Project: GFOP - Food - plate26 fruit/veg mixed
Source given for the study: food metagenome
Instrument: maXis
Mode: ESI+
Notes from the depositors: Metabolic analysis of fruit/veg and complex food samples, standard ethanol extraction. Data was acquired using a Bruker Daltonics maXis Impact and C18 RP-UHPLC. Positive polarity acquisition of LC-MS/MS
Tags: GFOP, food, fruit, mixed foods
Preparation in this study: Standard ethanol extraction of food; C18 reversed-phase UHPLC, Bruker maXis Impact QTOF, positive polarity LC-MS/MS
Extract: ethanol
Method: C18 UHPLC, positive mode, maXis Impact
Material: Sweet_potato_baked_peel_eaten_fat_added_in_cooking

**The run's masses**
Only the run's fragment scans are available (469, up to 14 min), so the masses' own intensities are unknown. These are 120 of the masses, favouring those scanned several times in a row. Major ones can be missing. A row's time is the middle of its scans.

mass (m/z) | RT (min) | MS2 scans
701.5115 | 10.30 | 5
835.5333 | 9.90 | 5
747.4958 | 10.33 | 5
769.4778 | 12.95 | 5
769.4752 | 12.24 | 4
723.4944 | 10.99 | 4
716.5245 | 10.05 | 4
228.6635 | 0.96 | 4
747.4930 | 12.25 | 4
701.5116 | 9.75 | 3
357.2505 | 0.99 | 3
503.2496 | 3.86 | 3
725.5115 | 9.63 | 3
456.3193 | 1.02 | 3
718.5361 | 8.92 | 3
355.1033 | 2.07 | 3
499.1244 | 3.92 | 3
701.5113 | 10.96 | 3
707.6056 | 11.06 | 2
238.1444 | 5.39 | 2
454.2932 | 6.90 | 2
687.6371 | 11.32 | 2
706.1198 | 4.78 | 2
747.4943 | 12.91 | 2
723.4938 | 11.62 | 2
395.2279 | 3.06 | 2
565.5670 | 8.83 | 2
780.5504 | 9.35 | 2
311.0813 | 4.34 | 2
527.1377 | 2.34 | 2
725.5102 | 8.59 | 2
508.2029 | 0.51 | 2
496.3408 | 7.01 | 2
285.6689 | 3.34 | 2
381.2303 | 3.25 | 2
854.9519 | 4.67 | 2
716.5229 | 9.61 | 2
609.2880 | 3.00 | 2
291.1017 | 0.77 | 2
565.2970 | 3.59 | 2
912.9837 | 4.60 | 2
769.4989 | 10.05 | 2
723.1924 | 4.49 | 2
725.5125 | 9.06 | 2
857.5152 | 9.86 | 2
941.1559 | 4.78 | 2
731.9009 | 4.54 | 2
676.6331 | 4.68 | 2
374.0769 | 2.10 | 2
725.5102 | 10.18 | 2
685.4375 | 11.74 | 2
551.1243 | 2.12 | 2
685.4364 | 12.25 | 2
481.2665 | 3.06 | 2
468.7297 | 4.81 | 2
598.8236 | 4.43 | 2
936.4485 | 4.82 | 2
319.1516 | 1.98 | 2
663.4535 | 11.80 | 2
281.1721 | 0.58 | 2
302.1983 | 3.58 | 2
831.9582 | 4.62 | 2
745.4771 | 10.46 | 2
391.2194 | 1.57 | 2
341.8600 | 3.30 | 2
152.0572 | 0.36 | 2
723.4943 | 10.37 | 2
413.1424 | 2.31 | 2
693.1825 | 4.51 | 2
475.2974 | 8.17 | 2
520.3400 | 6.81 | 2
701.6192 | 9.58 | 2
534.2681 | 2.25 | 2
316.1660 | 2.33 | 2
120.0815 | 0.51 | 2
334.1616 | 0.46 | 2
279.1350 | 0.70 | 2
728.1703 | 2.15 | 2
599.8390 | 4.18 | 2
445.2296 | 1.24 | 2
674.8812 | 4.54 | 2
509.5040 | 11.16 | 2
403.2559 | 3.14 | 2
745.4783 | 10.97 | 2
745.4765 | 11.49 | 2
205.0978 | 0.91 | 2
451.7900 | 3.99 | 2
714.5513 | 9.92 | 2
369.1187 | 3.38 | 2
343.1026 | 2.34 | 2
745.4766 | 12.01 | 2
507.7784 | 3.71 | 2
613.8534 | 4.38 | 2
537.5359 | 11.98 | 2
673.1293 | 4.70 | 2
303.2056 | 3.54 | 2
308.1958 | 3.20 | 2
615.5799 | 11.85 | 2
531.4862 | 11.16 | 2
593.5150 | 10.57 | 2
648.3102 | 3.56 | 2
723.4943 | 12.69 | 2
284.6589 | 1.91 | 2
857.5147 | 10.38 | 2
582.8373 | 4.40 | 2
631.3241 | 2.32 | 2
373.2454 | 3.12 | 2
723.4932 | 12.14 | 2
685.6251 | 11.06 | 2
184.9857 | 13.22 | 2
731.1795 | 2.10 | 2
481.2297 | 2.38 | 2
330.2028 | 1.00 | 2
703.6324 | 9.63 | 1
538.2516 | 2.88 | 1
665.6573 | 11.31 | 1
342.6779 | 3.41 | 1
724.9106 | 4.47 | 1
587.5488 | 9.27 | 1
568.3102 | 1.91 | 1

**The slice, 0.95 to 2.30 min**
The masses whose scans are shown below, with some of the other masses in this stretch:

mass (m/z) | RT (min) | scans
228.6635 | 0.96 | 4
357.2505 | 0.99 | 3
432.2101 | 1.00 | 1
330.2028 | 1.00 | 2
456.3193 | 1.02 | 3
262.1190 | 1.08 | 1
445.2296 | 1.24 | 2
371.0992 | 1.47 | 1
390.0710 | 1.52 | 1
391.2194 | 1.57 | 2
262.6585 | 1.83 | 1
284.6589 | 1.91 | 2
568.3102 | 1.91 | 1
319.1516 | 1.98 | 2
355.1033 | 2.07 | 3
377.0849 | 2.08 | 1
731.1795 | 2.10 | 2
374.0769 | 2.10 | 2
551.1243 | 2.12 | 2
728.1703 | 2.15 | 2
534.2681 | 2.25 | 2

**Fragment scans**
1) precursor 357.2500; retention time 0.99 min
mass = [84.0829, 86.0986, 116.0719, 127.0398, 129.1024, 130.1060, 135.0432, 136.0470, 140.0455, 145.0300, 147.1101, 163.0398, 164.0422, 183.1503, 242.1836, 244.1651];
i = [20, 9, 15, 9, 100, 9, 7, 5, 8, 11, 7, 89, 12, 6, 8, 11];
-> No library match. No formula scored well. Fragments with one fitting formula: 140.0455 C5H6N3O2+, 127.0398 C6H7O3+, 116.0719 C5H10NO2+.

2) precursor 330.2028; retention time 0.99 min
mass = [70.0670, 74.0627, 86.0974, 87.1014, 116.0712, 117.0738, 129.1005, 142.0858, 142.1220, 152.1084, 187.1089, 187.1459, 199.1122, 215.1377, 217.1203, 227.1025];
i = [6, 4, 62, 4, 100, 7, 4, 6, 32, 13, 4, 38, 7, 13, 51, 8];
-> Fragments: 217.1203 C9H17N2O4+, 116.0712 C5H10NO2+, 86.0974 C5H12N+. Tentatively Ile-Thr-Pro, CCC(C)C(N)C(=O)NC(C(=O)N1CCCC1C(=O)O)C(C)O or a related isomer (C15H27N3O5, [M+H]+).
Chance of each structure for C15H27N3O5 [M+H]+: Ile-Thr-Pro, CCC(C)C(N)C(=O)NC(C(=O)N1CCCC1C(=O)O)C(C)O (25%); Leu-Thr-Pro, CC(C)CC(N)C(=O)NC(C(=O)N1CCCC1C(=O)O)C(C)O (13%); not listed (62%)

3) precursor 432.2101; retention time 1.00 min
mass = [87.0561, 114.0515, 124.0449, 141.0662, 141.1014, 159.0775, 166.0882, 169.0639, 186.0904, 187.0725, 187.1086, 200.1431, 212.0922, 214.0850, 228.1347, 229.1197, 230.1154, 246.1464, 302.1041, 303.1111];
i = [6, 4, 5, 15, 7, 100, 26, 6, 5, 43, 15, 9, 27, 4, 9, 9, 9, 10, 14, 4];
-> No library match. No formula scored well. Fragments with one fitting formula: 159.0775 C6H11N2O3+, 141.0662 C6H9N2O2+, 87.0561 C3H7N2O+.

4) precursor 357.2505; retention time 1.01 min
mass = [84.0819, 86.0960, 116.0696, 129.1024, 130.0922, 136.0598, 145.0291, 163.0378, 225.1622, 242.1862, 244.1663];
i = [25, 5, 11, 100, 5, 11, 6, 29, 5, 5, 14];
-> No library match. Ranked ion formulas (unconfirmed): C17H33N4O4+, score 0.55. Top candidate: [M+H]+ of C17H32N4O4. Assuming C17H33N4O4+: fragments: 129.1024 C6H13N2O+, 84.0819 C5H10N+.

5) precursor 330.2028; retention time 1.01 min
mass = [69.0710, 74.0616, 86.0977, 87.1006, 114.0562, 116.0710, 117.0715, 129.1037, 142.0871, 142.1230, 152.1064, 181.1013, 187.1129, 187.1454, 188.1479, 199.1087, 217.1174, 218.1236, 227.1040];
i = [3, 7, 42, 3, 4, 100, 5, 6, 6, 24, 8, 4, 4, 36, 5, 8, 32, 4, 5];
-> Fragment formulas: 187.1454 C9H19N2O2+, 116.0710 C5H10NO2+, 86.0977 C5H12N+. Tentatively Ile-Thr-Pro, CCC(C)C(N)C(=O)NC(C(=O)N1CCCC1C(=O)O)C(C)O or a related isomer (C15H27N3O5, [M+H]+). Class: Carboxylic acids and derivatives.
Chance of each structure for C15H27N3O5 [M+H]+: Ile-Thr-Pro, CCC(C)C(N)C(=O)NC(C(=O)N1CCCC1C(=O)O)C(C)O (25%); Leu-Thr-Pro, CC(C)CC(N)C(=O)NC(C(=O)N1CCCC1C(=O)O)C(C)O (13%); not listed (62%)

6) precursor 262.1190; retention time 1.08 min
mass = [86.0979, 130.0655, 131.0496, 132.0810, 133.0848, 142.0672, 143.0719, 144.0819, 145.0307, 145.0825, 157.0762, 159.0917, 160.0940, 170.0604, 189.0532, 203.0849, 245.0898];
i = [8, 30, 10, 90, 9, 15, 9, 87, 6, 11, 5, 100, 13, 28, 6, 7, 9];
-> Fragment formulas: 170.0604 C11H8NO+, 159.0917 C10H11N2+, 144.0819 C10H10N+, 132.0810 C9H10N+, 131.0496 C9H7O+, 130.0655 C9H8N+. Likely Trp-gly, NC(Cc1c[nH]c2ccccc12)C(=O)NCC(=O)O or a close isomer (C13H15N3O3, [M+H]+). Class: Carboxylic acids and derivatives.

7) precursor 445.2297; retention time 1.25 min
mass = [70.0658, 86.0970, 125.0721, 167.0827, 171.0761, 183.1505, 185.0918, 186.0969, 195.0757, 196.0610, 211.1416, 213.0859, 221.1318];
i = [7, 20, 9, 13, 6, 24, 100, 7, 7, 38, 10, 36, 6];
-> Fragment formulas: 196.0610 C9H10NO4+, 183.1505 C10H19N2O+. C19H33N4O8+; most likely C19H32N4O8 as [M+H]+. No structure assigned.
Chance of each structure for C19H32N4O8 [M+H]+: CC(C)CC(NC(=O)C1CCCN1C(=O)C(N)CC(=O)O)C(=O)NC(C(=O)O)C(C)O (in silico) (9%); CCC(C)C(NC(=O)C1CCCN1C(=O)C(N)CC(=O)O)C(=O)NC(C(=O)O)C(C)O (in silico) (5%); not listed (86%)

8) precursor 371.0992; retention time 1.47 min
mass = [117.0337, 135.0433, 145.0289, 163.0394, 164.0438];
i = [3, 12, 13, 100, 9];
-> Fragment formulas: 163.0394 C9H7O3+, 145.0289 C9H5O2+. C16H19O10+; most likely C16H18O10 as [M+H]+. No structure assigned.
Chance of each structure for C16H18O10 [M+H]+: O=C(C=Cc1ccc(O)c(O)c1)OC1CC(O)(C(=O)O)C(O)C(O)C1O (12%); O=C(C=Cc1ccc(O)c(O)c1)OC1C(O)C(O)CC(O)(C(=O)O)C1O (in silico) (7%); O=C(C=Cc1ccc(O)c(O)c1)OC1(O)CC(O)(C(=O)O)CC(O)C1O (3%); O=C(C=Cc1ccc(O)c(O)c1)OC1C(C(=O)O)OC(CO)C(O)C1O (3%); not listed (75%)

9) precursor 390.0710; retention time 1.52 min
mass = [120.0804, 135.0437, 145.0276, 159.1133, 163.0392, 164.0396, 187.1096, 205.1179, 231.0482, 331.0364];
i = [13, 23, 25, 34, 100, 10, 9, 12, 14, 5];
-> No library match. No formula scored well.

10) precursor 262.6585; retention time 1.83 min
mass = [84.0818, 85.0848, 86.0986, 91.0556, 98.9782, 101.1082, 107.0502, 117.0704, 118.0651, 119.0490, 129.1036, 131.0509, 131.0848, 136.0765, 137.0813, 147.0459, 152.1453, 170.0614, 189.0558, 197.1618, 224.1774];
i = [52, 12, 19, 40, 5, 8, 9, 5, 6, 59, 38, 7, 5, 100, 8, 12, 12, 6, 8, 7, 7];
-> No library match. No formula scored well.

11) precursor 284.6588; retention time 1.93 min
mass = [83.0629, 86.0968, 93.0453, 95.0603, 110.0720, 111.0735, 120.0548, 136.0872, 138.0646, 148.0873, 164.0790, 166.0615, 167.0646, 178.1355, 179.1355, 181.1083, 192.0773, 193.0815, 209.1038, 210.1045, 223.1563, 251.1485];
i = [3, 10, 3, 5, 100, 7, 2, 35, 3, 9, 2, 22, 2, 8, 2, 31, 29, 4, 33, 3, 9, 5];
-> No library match. No formula scored well.

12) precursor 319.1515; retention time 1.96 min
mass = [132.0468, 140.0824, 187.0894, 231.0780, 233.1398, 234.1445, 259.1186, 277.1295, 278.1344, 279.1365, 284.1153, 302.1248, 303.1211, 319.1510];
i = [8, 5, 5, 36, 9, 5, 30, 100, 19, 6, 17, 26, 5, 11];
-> Fragment formulas: 277.1295 C13H17N4O3+, 231.0780 C12H11N2O3+. Tentative composition C14H19N6O3+.

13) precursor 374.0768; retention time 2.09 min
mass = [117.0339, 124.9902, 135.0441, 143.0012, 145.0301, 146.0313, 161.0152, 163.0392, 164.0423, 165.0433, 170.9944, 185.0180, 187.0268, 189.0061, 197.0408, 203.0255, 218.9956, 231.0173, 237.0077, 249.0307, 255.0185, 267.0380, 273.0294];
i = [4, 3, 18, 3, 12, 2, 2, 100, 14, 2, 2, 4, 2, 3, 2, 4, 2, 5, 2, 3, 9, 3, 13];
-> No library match. No formula scored well.

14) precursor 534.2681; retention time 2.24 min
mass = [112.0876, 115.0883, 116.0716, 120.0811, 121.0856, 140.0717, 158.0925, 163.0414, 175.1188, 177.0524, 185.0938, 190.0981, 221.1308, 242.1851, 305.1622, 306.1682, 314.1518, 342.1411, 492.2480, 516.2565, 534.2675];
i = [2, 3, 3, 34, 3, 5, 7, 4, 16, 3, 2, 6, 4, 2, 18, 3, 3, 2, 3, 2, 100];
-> C26H41NNaO9+; most likely C26H41NO9 as [M+Na]+. No structure assigned. Another ion of the same compound would help confirm this.

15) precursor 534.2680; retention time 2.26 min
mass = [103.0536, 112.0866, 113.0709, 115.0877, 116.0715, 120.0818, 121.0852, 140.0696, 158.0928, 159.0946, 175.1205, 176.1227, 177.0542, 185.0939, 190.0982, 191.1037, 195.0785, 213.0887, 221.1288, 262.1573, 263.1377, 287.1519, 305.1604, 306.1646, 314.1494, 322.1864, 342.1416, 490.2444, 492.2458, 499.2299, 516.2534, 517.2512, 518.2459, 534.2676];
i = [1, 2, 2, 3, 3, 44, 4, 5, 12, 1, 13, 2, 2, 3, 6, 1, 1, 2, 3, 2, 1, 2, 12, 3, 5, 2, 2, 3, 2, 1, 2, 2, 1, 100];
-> Tentative composition C26H41NNaO9+. Another ion of the same compound would help confirm this.

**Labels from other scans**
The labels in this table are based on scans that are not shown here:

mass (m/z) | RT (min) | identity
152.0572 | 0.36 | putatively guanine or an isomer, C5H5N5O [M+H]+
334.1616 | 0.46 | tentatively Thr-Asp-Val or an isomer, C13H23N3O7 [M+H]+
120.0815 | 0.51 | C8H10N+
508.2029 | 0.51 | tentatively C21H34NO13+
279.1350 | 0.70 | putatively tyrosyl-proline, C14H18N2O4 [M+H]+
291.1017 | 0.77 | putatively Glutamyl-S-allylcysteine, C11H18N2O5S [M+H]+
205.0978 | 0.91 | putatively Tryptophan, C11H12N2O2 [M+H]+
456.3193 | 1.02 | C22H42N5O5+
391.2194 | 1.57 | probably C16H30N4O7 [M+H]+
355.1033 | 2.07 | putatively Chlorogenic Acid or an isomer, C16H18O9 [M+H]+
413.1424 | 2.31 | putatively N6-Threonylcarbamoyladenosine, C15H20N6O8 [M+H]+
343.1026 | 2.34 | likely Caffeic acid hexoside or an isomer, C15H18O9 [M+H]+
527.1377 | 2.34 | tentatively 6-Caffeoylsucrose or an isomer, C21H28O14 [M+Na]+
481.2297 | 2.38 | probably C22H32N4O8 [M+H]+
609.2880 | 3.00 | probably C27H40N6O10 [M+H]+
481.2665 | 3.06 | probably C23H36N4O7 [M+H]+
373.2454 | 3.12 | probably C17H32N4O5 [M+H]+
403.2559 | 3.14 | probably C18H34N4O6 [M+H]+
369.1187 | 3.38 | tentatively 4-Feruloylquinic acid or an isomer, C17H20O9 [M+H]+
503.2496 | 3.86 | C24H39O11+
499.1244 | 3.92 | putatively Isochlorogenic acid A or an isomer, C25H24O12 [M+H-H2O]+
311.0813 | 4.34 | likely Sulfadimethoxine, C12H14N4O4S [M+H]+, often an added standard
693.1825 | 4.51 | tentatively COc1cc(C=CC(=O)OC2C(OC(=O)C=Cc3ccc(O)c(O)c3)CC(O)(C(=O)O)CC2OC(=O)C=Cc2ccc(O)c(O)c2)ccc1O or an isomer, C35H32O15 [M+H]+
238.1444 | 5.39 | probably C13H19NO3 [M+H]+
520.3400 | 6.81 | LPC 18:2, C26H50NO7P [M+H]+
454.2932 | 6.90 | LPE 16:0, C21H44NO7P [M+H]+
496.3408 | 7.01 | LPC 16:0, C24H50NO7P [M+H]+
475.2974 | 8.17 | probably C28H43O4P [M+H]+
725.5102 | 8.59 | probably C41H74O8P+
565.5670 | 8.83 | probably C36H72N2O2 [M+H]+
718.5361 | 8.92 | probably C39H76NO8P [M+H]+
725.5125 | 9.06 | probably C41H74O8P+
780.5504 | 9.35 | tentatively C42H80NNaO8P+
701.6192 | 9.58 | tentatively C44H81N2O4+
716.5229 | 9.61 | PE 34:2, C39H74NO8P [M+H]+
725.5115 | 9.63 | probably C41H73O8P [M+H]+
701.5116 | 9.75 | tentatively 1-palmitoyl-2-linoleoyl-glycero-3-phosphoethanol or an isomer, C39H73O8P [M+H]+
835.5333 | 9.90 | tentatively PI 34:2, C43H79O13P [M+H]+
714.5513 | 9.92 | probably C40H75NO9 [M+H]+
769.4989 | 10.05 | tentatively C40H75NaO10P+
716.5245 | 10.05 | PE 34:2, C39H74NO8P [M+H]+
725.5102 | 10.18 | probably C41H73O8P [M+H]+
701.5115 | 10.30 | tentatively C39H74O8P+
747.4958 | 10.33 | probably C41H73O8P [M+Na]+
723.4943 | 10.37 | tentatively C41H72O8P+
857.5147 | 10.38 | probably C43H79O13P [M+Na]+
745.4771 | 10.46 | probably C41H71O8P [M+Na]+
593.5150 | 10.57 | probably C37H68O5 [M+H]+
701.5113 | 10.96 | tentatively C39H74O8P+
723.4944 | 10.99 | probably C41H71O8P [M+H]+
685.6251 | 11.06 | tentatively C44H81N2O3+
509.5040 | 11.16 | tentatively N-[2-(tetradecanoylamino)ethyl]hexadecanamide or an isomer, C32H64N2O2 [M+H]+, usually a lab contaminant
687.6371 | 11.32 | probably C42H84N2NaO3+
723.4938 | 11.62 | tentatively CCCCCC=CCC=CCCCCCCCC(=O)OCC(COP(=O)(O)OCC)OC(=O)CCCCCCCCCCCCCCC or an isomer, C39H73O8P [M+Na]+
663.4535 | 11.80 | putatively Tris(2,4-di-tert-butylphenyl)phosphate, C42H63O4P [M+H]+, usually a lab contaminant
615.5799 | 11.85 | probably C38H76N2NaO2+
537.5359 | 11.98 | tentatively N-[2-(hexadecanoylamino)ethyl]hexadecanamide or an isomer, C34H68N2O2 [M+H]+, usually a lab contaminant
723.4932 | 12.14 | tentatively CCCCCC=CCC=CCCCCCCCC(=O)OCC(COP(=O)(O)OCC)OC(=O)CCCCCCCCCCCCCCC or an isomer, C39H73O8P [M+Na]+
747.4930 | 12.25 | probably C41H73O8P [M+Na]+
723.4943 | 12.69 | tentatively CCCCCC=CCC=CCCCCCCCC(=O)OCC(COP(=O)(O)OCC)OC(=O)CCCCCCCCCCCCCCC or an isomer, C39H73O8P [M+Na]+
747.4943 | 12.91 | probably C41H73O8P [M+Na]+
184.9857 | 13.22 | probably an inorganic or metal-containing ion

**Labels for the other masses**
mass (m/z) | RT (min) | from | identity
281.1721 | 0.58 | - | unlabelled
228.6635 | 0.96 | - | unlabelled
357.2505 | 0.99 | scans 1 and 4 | unlabelled
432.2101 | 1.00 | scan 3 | unlabelled
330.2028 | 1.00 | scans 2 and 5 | tentatively Ile-Thr-Pro or an isomer, C15H27N3O5 [M+H]+
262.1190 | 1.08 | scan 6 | likely Trp-gly or an isomer, C13H15N3O3 [M+H]+
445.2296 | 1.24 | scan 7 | probably C19H32N4O8 [M+H]+
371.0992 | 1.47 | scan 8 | probably C16H18O10 [M+H]+
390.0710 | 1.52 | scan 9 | unlabelled
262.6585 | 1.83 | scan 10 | unlabelled
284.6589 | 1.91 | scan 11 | unlabelled
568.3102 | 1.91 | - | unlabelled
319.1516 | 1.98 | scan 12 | tentatively C14H19N6O3+
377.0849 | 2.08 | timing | probably [M+Na]+ of the molecule that gives 355.1033 (putatively Chlorogenic Acid or an isomer)
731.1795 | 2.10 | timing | probably [2M+Na]+ of the molecule that gives 355.1033 (putatively Chlorogenic Acid or an isomer)
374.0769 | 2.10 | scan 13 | unlabelled
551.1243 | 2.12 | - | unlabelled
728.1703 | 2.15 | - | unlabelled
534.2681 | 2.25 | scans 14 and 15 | probably C26H41NO9 [M+Na]+
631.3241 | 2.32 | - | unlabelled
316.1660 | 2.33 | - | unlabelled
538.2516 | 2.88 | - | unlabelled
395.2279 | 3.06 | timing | probably [M+Na]+ of the molecule that gives 373.2454 (C17H32N4O5)
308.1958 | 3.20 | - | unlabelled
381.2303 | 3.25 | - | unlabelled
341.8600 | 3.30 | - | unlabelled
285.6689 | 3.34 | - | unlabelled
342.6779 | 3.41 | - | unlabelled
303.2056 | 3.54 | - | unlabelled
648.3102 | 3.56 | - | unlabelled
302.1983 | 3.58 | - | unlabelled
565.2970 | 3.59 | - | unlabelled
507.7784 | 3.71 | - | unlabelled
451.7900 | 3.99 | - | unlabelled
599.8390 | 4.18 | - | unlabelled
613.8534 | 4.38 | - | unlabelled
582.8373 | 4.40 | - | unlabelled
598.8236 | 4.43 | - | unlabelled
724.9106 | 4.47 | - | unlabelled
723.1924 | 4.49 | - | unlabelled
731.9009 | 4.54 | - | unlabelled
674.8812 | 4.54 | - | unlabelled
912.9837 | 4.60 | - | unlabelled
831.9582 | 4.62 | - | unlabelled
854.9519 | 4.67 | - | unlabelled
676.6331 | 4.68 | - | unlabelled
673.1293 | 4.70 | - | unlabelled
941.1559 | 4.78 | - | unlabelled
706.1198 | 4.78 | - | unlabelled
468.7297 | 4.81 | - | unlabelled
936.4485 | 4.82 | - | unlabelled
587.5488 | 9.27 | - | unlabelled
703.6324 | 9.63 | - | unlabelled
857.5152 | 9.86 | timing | probably [M+Na]+ of the molecule that gives 835.5333 (tentatively PI 34:2)
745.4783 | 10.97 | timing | probably [M+Na]+ of the molecule that gives 723.4944 (C41H71O8P)
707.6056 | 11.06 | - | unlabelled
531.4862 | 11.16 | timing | probably [M+Na]+ of the molecule that gives 509.5040 (C32H64N2O2), usually a lab contaminant
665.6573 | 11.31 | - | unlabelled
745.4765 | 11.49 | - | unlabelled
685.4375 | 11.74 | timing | probably [M+Na]+ of the molecule that gives 663.4535 (putatively Tris(2,4-di-tert-butylphenyl)phosphate), usually a lab contaminant
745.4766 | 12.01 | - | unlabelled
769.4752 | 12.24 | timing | probably [M+2Na-H]+ of the molecule that gives 747.4930 (C41H73O8P)
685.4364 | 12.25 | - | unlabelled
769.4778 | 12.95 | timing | probably [M+2Na-H]+ of the molecule that gives 747.4943 (C41H73O8P)

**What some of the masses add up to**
- At 2.07 min, 3 masses probably come from one molecule, putatively Chlorogenic Acid or an isomer (C16H18O9): 355.1033 [M+H]+, 377.0849 [M+Na]+ and 731.1795 [2M+Na]+.
- At 3.12 min, 2 masses probably come from one molecule, C17H32N4O5: 373.2454 [M+H]+ and 395.2279 [M+Na]+.
- At 9.90 min, 2 masses probably come from one molecule, tentatively PI 34:2 (C43H79O13P): 835.5333 [M+H]+ and 857.5152 [M+Na]+.
- At 10.99 min, 2 masses probably come from one molecule, C41H71O8P: 723.4944 [M+H]+ and 745.4783 [M+Na]+.
- At 11.16 min, 2 masses probably come from one molecule, tentatively N-[2-(tetradecanoylamino)ethyl]hexadecanamide or an isomer (C32H64N2O2), usually a lab contaminant: 509.5040 [M+H]+ and 531.4862 [M+Na]+.
- At 11.80 min, 2 masses probably come from one molecule, putatively Tris(2,4-di-tert-butylphenyl)phosphate (C42H63O4P), usually a lab contaminant: 663.4535 [M+H]+ and 685.4375 [M+Na]+.
- At 12.25 min, 2 masses probably come from one molecule, C41H73O8P: 747.4930 [M+Na]+ and 769.4752 [M+2Na-H]+.
- At 12.91 min, 2 masses probably come from one molecule, C41H73O8P: 747.4943 [M+Na]+ and 769.4778 [M+2Na-H]+.